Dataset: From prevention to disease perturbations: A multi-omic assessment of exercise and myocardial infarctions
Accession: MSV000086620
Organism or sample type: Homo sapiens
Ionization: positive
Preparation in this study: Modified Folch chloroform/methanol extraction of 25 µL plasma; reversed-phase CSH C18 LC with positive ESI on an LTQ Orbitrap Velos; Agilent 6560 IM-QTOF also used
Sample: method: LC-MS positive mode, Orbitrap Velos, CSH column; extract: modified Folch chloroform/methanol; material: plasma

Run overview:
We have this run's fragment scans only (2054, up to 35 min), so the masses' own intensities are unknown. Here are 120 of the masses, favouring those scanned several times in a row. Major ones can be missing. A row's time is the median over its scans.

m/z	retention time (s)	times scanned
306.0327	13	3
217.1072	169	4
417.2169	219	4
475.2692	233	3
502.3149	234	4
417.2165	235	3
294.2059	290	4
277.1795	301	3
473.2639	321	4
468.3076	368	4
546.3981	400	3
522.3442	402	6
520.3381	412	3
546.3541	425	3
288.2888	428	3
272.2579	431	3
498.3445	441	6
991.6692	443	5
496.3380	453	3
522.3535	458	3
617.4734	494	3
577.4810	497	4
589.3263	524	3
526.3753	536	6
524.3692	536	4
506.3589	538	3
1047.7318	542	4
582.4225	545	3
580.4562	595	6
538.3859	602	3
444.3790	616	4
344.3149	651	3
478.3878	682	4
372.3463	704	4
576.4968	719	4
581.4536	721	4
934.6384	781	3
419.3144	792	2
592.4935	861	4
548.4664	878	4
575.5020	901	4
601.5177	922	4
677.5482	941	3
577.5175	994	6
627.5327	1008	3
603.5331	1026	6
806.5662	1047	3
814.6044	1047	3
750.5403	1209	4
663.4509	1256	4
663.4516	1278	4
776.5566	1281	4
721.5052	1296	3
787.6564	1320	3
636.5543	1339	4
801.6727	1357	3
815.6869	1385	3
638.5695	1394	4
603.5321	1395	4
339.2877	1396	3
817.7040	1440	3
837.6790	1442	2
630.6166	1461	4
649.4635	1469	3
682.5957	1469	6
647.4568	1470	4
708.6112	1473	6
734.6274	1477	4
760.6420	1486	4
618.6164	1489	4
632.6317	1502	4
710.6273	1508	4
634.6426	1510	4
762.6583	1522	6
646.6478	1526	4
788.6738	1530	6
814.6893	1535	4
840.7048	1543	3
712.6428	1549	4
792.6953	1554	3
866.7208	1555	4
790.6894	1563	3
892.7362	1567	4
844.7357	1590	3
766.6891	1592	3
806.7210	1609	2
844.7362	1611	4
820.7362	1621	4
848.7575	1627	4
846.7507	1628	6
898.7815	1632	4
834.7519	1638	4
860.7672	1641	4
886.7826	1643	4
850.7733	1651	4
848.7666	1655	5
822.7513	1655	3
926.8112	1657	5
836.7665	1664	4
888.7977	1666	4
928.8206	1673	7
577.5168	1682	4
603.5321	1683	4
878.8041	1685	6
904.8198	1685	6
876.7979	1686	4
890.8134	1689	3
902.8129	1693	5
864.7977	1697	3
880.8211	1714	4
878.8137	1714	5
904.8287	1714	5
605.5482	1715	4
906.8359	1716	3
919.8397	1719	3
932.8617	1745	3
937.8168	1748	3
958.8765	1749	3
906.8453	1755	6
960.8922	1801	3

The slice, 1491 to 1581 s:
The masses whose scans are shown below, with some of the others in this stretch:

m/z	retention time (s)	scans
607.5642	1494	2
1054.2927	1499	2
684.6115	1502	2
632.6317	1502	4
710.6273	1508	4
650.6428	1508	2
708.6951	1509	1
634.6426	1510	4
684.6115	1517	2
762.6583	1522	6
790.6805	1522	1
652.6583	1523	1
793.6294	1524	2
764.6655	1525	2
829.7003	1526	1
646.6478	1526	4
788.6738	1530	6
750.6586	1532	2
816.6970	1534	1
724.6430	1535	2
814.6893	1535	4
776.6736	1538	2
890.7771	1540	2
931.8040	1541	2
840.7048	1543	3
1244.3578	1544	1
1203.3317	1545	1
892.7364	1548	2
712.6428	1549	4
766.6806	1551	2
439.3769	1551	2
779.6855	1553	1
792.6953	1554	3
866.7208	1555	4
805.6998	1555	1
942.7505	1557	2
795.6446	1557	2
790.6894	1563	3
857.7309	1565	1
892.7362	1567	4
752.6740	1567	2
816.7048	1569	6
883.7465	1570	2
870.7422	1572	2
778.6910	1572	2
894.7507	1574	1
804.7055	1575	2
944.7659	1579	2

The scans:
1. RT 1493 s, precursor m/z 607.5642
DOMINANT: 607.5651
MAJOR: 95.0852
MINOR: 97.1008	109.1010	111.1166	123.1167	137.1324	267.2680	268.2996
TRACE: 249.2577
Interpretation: Composition C39H75O4+; not identified further. (p = 1.00). Likely class: Glycerolipids.
Assigned peaks:
  607.5651 precursor
  267.2680 C18H35O+
  249.2577 C18H33+
  137.1324 C10H17+
  123.1167 C9H15+
  111.1166 C8H15+
  109.1010 C8H13+
  97.1008 C7H13+
  95.0852 C7H11+

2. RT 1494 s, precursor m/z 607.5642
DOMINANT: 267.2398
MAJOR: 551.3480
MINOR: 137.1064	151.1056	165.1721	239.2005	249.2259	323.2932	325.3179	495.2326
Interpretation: Composition C39H75O4+; not identified further. A better scan would help confirm this.

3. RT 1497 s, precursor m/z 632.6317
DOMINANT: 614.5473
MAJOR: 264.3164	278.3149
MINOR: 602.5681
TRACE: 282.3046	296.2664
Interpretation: Composition C42H82NO2+; not identified further. A better scan would help confirm this. Much of the strong signal is not assigned to this ion.

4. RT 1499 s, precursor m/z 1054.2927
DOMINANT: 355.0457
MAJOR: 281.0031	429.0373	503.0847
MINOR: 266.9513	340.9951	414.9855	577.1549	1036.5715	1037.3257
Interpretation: Likely siloxane background ion. A better scan would help confirm this. (p = 0.93)

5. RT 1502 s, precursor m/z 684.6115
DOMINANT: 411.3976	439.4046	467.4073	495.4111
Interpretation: Composition C41H82NO6+; not identified further. A better scan would help confirm this.

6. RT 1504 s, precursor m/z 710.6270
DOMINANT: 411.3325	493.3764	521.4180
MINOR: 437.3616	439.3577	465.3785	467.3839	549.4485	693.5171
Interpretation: Best ion formula, uncertain: C43H84NO6+. Much of the strong signal is not assigned to this ion.

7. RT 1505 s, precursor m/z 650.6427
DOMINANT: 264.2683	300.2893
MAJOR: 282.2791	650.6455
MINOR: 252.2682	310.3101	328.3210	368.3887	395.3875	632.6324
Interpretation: Level 3: Cer 18:1;O2/24:0 | C42H83NO3 | [M+H]+.
Assigned peaks:
  650.6455 precursor
  632.6324 C42H82NO2+ (loss of H2O)
  395.3875 C26H51O2+
  368.3887 C24H50NO+
  328.3210 C20H42NO2+
  310.3101 C20H40NO+
  300.2893 C18H38NO2+
  282.2791 C18H36NO+
  264.2683 C18H34N+
  252.2682 C17H34N+

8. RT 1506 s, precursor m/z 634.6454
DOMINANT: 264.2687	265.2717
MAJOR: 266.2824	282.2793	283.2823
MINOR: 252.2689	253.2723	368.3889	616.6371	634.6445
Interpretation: Best ion formula, uncertain: C42H84NO2+. (p = 0.59).
Assigned peaks:
  634.6445 precursor
  616.6371 C42H82NO+ (loss of H2O)
  368.3889 C24H50NO+
  282.2793 C18H36NO+
  264.2687 C18H34N+
  252.2689 C17H34N+
Chance of each structure for C42H83NO2 [M+H]+:
  N-[(E,2S,3R)-3-hydroxyoctadec-4-en-2-yl]tetracosanamide, CCCCCCCCCCCCCC=CC(O)C(C)NC(=O)CCCCCCCCCCCCCCCCCCCCCCC (12%)
  CCCCCCCCCCCCCC=CC(O)CCNC(=O)CCCCCCCCCCCCCCCCCCCCCCC (in silico) (5%)
  CCCCCCCCCCCCCC=CCC(CO)NC(=O)CCCCCCCCCCCCCCCCCCCCCCC (in silico) (3%)
  other (80%)

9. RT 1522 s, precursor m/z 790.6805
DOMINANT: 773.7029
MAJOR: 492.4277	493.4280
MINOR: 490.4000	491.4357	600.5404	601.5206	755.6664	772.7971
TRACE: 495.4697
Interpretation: Best ion formula, uncertain: C49H90NO6+. What was isolated is the M+2 isotope of that ion.

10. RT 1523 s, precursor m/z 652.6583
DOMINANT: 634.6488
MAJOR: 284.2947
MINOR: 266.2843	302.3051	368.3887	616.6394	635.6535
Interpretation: [M+H]+ of Cer 42:0;O2, C42H85NO3; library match, given at the level the spectrum supports. Only the total of carbons and double bonds is known.
Assigned peaks:
  634.6488 C42H84NO2+ (loss of H2O)
  616.6394 C42H82NO+ (loss of 2 H2O)
  368.3887 C24H50NO+
  302.3051 C18H40NO2+
  284.2947 C18H38NO+
  266.2843 C18H36N+

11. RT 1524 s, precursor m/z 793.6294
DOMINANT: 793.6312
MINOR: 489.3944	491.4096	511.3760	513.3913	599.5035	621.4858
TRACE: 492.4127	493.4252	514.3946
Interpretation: C49H86NaO6+; most likely C49H86O6 as [M+Na]+. No structure assigned. (p = 0.93). Likely class: Glycerolipids.
Assigned peaks:
  793.6312 precursor
  621.4858 C39H66NaO4+
  599.5035 C39H67O4+
  493.4252 C31H57O4+
  491.4096 C31H55O4+
  489.3944 C31H53O4+

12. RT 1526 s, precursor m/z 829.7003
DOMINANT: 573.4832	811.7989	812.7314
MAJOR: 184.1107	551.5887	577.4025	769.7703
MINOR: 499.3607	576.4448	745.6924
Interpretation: Composition C51H93N2O6+; not identified further. This ion alone may not settle the call.

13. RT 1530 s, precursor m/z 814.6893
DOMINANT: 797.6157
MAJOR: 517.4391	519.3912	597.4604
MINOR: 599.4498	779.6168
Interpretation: Best ion formula, uncertain: C51H92NO6+. Much of the strong signal is not assigned to this ion.

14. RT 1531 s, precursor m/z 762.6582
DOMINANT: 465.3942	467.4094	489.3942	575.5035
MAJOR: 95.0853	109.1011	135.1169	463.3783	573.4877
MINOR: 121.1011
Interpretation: [M+NH4]+ of TG 44:3, C47H84O6 (rule-based lipid annotation).
Assigned peaks:
  575.5035 C37H67O4+
  573.4877 C37H65O4+
  489.3942 C31H53O4+
  467.4094 C29H55O4+
  465.3942 C29H53O4+
  463.3783 C29H51O4+
  135.1169 C10H15+
  121.1011 C9H13+
  109.1011 C8H13+
  95.0853 C7H11+

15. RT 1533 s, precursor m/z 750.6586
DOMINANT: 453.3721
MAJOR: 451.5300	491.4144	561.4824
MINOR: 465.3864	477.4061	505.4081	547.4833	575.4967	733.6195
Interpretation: Composition C46H88NO6+; not identified further. A better scan would help confirm this.

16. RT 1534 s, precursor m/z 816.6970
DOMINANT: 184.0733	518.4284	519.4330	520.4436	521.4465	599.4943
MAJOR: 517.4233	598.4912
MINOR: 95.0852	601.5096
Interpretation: Fragments with one fitting formula: 95.0852 C7H11+.

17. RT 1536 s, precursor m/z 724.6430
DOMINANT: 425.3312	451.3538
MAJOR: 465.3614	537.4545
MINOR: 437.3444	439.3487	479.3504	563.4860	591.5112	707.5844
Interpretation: Composition C44H86NO6+; not identified further. A better scan would help confirm this. Much of the strong signal is not assigned to this ion.

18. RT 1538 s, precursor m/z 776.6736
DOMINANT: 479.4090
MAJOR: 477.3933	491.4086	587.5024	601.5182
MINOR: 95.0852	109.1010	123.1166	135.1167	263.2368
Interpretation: Lipid: TG 45:3 (C48H86O6, [M+NH4]+). Only the total of carbons and double bonds is known.
Assigned peaks:
  601.5182 C39H69O4+
  587.5024 C38H67O4+
  491.4086 C31H55O4+
  479.4090 C30H55O4+
  477.3933 C30H53O4+
  263.2368 C18H31O+
  135.1167 C10H15+
  123.1166 C9H15+
  109.1010 C8H13+
  95.0852 C7H11+

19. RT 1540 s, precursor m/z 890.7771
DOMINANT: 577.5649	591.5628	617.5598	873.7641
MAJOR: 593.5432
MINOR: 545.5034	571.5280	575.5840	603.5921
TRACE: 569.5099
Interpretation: Best ion formula, uncertain: C55H104NO7+. A better scan would help confirm this.

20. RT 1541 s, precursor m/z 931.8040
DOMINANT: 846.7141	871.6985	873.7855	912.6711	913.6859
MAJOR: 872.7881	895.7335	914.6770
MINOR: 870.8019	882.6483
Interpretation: Best ion formula, uncertain: C57H107N2O7+. This ion alone may not settle the call.

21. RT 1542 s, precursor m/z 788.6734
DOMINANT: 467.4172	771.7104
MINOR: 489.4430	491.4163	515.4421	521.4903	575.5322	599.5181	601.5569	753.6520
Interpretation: Best ion formula, uncertain: C49H90NO6+.

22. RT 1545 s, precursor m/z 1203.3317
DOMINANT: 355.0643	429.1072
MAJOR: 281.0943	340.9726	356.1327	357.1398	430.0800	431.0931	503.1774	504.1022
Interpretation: Likely siloxane background ion. A better scan would help confirm this. (p = 0.93)

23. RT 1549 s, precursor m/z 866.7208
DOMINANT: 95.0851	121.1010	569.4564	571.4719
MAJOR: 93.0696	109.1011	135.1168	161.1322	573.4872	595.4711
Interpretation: triacylglycerol; TG 52:7; C55H92O6; [M+NH4]+. Only the total of carbons and double bonds is known.
Assigned peaks:
  595.4711 C39H63O4+
  573.4872 C37H65O4+
  571.4719 C37H63O4+
  569.4564 C37H61O4+
  161.1322 C12H17+
  135.1168 C10H15+
  121.1010 C9H13+
  109.1011 C8H13+
  95.0851 C7H11+
  93.0696 C7H9+

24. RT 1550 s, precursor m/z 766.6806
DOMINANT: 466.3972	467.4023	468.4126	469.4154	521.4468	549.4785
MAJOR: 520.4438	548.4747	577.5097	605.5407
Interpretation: Composition C47H90NO6+; not identified further. What was isolated is the M+2 isotope of that ion.

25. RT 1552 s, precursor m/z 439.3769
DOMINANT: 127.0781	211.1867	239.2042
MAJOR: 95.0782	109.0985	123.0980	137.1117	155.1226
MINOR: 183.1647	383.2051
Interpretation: Best ion formula, uncertain: C27H51O4+. A better scan would help confirm this. Much of the strong signal is not assigned to this ion.

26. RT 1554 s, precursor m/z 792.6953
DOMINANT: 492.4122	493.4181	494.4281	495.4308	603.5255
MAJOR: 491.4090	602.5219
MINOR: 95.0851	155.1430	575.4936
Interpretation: Fragments with one fitting formula: 155.1430 C10H19O+, 95.0851 C7H11+.

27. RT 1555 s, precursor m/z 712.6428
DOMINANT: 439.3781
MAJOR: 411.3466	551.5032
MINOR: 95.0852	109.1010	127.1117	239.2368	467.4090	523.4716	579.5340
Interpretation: [M+NH4]+ of TG 40:0, C43H82O6 (rule-based lipid annotation). Only the total of carbons and double bonds is known.
Assigned peaks:
  579.5340 C37H71O4+
  551.5032 C35H67O4+
  523.4716 C33H63O4+
  467.4090 C29H55O4+
  439.3781 C27H51O4+
  411.3466 C25H47O4+
  239.2368 C16H31O+
  127.1117 C8H15O+
  109.1010 C8H13+
  95.0852 C7H11+

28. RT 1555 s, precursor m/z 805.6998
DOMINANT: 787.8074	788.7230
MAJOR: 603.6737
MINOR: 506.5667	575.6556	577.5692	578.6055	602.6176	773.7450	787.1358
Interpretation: Best ion formula, uncertain: C49H93N2O6+. This ion alone may not settle the call.

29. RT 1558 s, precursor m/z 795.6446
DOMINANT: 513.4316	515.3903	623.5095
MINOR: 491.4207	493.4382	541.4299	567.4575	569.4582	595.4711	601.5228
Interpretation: Best ion formula, uncertain: C49H88NaO6+. A better scan would help confirm this.

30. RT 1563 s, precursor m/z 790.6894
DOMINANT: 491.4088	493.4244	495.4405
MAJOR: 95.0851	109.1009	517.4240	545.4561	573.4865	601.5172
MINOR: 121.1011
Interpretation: Level 3: TG 46:3 | C49H88O6 | [M+NH4]+.
Assigned peaks:
  601.5172 C39H69O4+
  573.4865 C37H65O4+
  545.4561 C35H61O4+
  517.4240 C33H57O4+
  495.4405 C31H59O4+
  493.4244 C31H57O4+
  491.4088 C31H55O4+
  121.1011 C9H13+
  109.1009 C8H13+
  95.0851 C7H11+

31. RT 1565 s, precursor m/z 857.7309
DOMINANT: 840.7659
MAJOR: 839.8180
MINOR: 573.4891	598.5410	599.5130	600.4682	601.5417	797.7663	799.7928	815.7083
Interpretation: Best ion formula, uncertain: C53H97N2O6+. This ion alone may not settle the call.

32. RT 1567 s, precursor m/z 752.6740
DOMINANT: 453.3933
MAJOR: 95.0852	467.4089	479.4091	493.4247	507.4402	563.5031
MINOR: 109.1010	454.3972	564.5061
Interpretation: Level 3: TG 43:1 | C46H86O6 | [M+NH4]+. Only the total of carbons and double bonds is known.
Assigned peaks:
  563.5031 C36H67O4+
  507.4402 C32H59O4+
  493.4247 C31H57O4+
  479.4091 C30H55O4+
  467.4089 C29H55O4+
  453.3933 C28H53O4+
  109.1010 C8H13+
  95.0852 C7H11+

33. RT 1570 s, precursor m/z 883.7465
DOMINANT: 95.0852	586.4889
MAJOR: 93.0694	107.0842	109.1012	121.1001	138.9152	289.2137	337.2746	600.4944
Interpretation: Composition C55H99N2O6+; not identified further. This ion alone may not settle the call. (p = 0.92).
Assigned peaks:
  337.2746 C21H37O3+
  121.1001 C9H13+
  109.1012 C8H13+
  95.0852 C7H11+
  93.0694 C7H9+

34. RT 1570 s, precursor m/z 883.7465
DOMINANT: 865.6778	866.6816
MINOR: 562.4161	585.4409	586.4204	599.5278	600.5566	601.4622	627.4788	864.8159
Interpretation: Best ion formula, uncertain: C55H99N2O6+. This ion alone may not settle the call.

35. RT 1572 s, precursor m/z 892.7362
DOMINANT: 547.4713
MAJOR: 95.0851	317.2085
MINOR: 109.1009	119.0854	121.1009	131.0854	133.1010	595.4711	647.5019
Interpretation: triacylglycerol; TG 54:8; C57H94O6; [M+NH4]+. Only the total of carbons and double bonds is known.
Assigned peaks:
  647.5019 C43H67O4+
  595.4711 C39H63O4+
  547.4713 C35H63O4+
  133.1010 C10H13+
  131.0854 C10H11+
  121.1009 C9H13+
  119.0854 C9H11+
  109.1009 C8H13+
  95.0851 C7H11+

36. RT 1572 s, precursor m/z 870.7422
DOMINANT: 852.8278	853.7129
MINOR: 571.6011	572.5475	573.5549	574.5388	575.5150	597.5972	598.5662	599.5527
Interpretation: Best ion formula, uncertain: C55H98NO6+. What was isolated is the M+2 isotope of that ion.

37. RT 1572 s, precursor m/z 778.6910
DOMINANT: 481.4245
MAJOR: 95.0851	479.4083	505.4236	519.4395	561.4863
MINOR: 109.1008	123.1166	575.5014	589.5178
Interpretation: Lipid: TG 45:2 (C48H88O6, [M+NH4]+).
Assigned peaks:
  589.5178 C38H69O4+
  575.5014 C37H67O4+
  561.4863 C36H65O4+
  519.4395 C33H59O4+
  505.4236 C32H57O4+
  481.4245 C30H57O4+
  479.4083 C30H55O4+
  123.1166 C9H15+
  109.1008 C8H13+
  95.0851 C7H11+

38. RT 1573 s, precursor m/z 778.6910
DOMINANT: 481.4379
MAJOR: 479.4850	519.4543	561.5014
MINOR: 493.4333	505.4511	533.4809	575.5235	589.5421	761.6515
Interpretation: Best ion formula, uncertain: C48H92NO6+.

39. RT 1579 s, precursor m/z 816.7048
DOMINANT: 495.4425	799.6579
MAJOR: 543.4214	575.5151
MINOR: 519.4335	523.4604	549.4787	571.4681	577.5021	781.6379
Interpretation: Composition C51H94NO6+; not identified further.

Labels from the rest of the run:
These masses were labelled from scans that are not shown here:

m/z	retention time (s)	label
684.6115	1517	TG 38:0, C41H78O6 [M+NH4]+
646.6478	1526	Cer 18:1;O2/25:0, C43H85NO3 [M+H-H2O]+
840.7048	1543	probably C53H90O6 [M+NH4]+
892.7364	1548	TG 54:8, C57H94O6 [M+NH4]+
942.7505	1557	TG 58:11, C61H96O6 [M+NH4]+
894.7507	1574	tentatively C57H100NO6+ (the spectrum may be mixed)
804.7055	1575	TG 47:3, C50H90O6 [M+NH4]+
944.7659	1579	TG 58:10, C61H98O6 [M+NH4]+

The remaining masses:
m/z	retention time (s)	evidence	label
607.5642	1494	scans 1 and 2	C39H75O4+
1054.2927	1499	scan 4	probably a siloxane background ion
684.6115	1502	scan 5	probably C41H82NO6+
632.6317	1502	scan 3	probably C42H82NO2+ (the spectrum may be mixed)
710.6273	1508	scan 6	tentatively C43H84NO6+ (the spectrum may be mixed)
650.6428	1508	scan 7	Cer 18:1;O2/24:0, C42H83NO3 [M+H]+
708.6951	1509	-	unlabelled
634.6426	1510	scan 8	tentatively C42H84NO2+
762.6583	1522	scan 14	TG 44:3, C47H84O6 [M+NH4]+
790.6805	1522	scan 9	perhaps an isotope peak of C49H90NO6+
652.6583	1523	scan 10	putatively Cer 42:0;O2, C42H85NO3 [M+H]+
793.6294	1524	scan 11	probably C49H86O6 [M+Na]+
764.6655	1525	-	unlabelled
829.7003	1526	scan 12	probably C51H93N2O6+
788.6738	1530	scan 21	tentatively C49H90NO6+
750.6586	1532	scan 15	probably C46H88NO6+
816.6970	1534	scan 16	unlabelled
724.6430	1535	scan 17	probably C44H86NO6+ (the spectrum may be mixed)
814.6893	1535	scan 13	tentatively C51H92NO6+ (the spectrum may be mixed)
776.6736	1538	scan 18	TG 45:3, C48H86O6 [M+NH4]+
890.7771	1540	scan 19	tentatively C55H104NO7+
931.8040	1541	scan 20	tentatively C57H107N2O7+
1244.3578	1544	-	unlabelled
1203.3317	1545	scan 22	probably a siloxane background ion
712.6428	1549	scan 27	TG 40:0, C43H82O6 [M+NH4]+
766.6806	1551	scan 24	perhaps an isotope peak of C47H90NO6+
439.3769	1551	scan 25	tentatively C27H51O4+ (the spectrum may be mixed)
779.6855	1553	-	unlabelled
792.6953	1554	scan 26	unlabelled
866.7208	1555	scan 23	TG 52:7, C55H92O6 [M+NH4]+
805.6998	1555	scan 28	tentatively C49H93N2O6+
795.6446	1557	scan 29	tentatively C49H88NaO6+
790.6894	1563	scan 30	TG 46:3, C49H88O6 [M+NH4]+
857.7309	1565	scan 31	tentatively C53H97N2O6+
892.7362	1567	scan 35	TG 54:8, C57H94O6 [M+NH4]+
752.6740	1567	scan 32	TG 43:1, C46H86O6 [M+NH4]+
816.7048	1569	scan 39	probably C51H94NO6+
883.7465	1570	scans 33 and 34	probably C55H99N2O6+
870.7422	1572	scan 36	perhaps an isotope peak of C55H98NO6+
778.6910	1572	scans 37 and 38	TG 45:2, C48H88O6 [M+NH4]+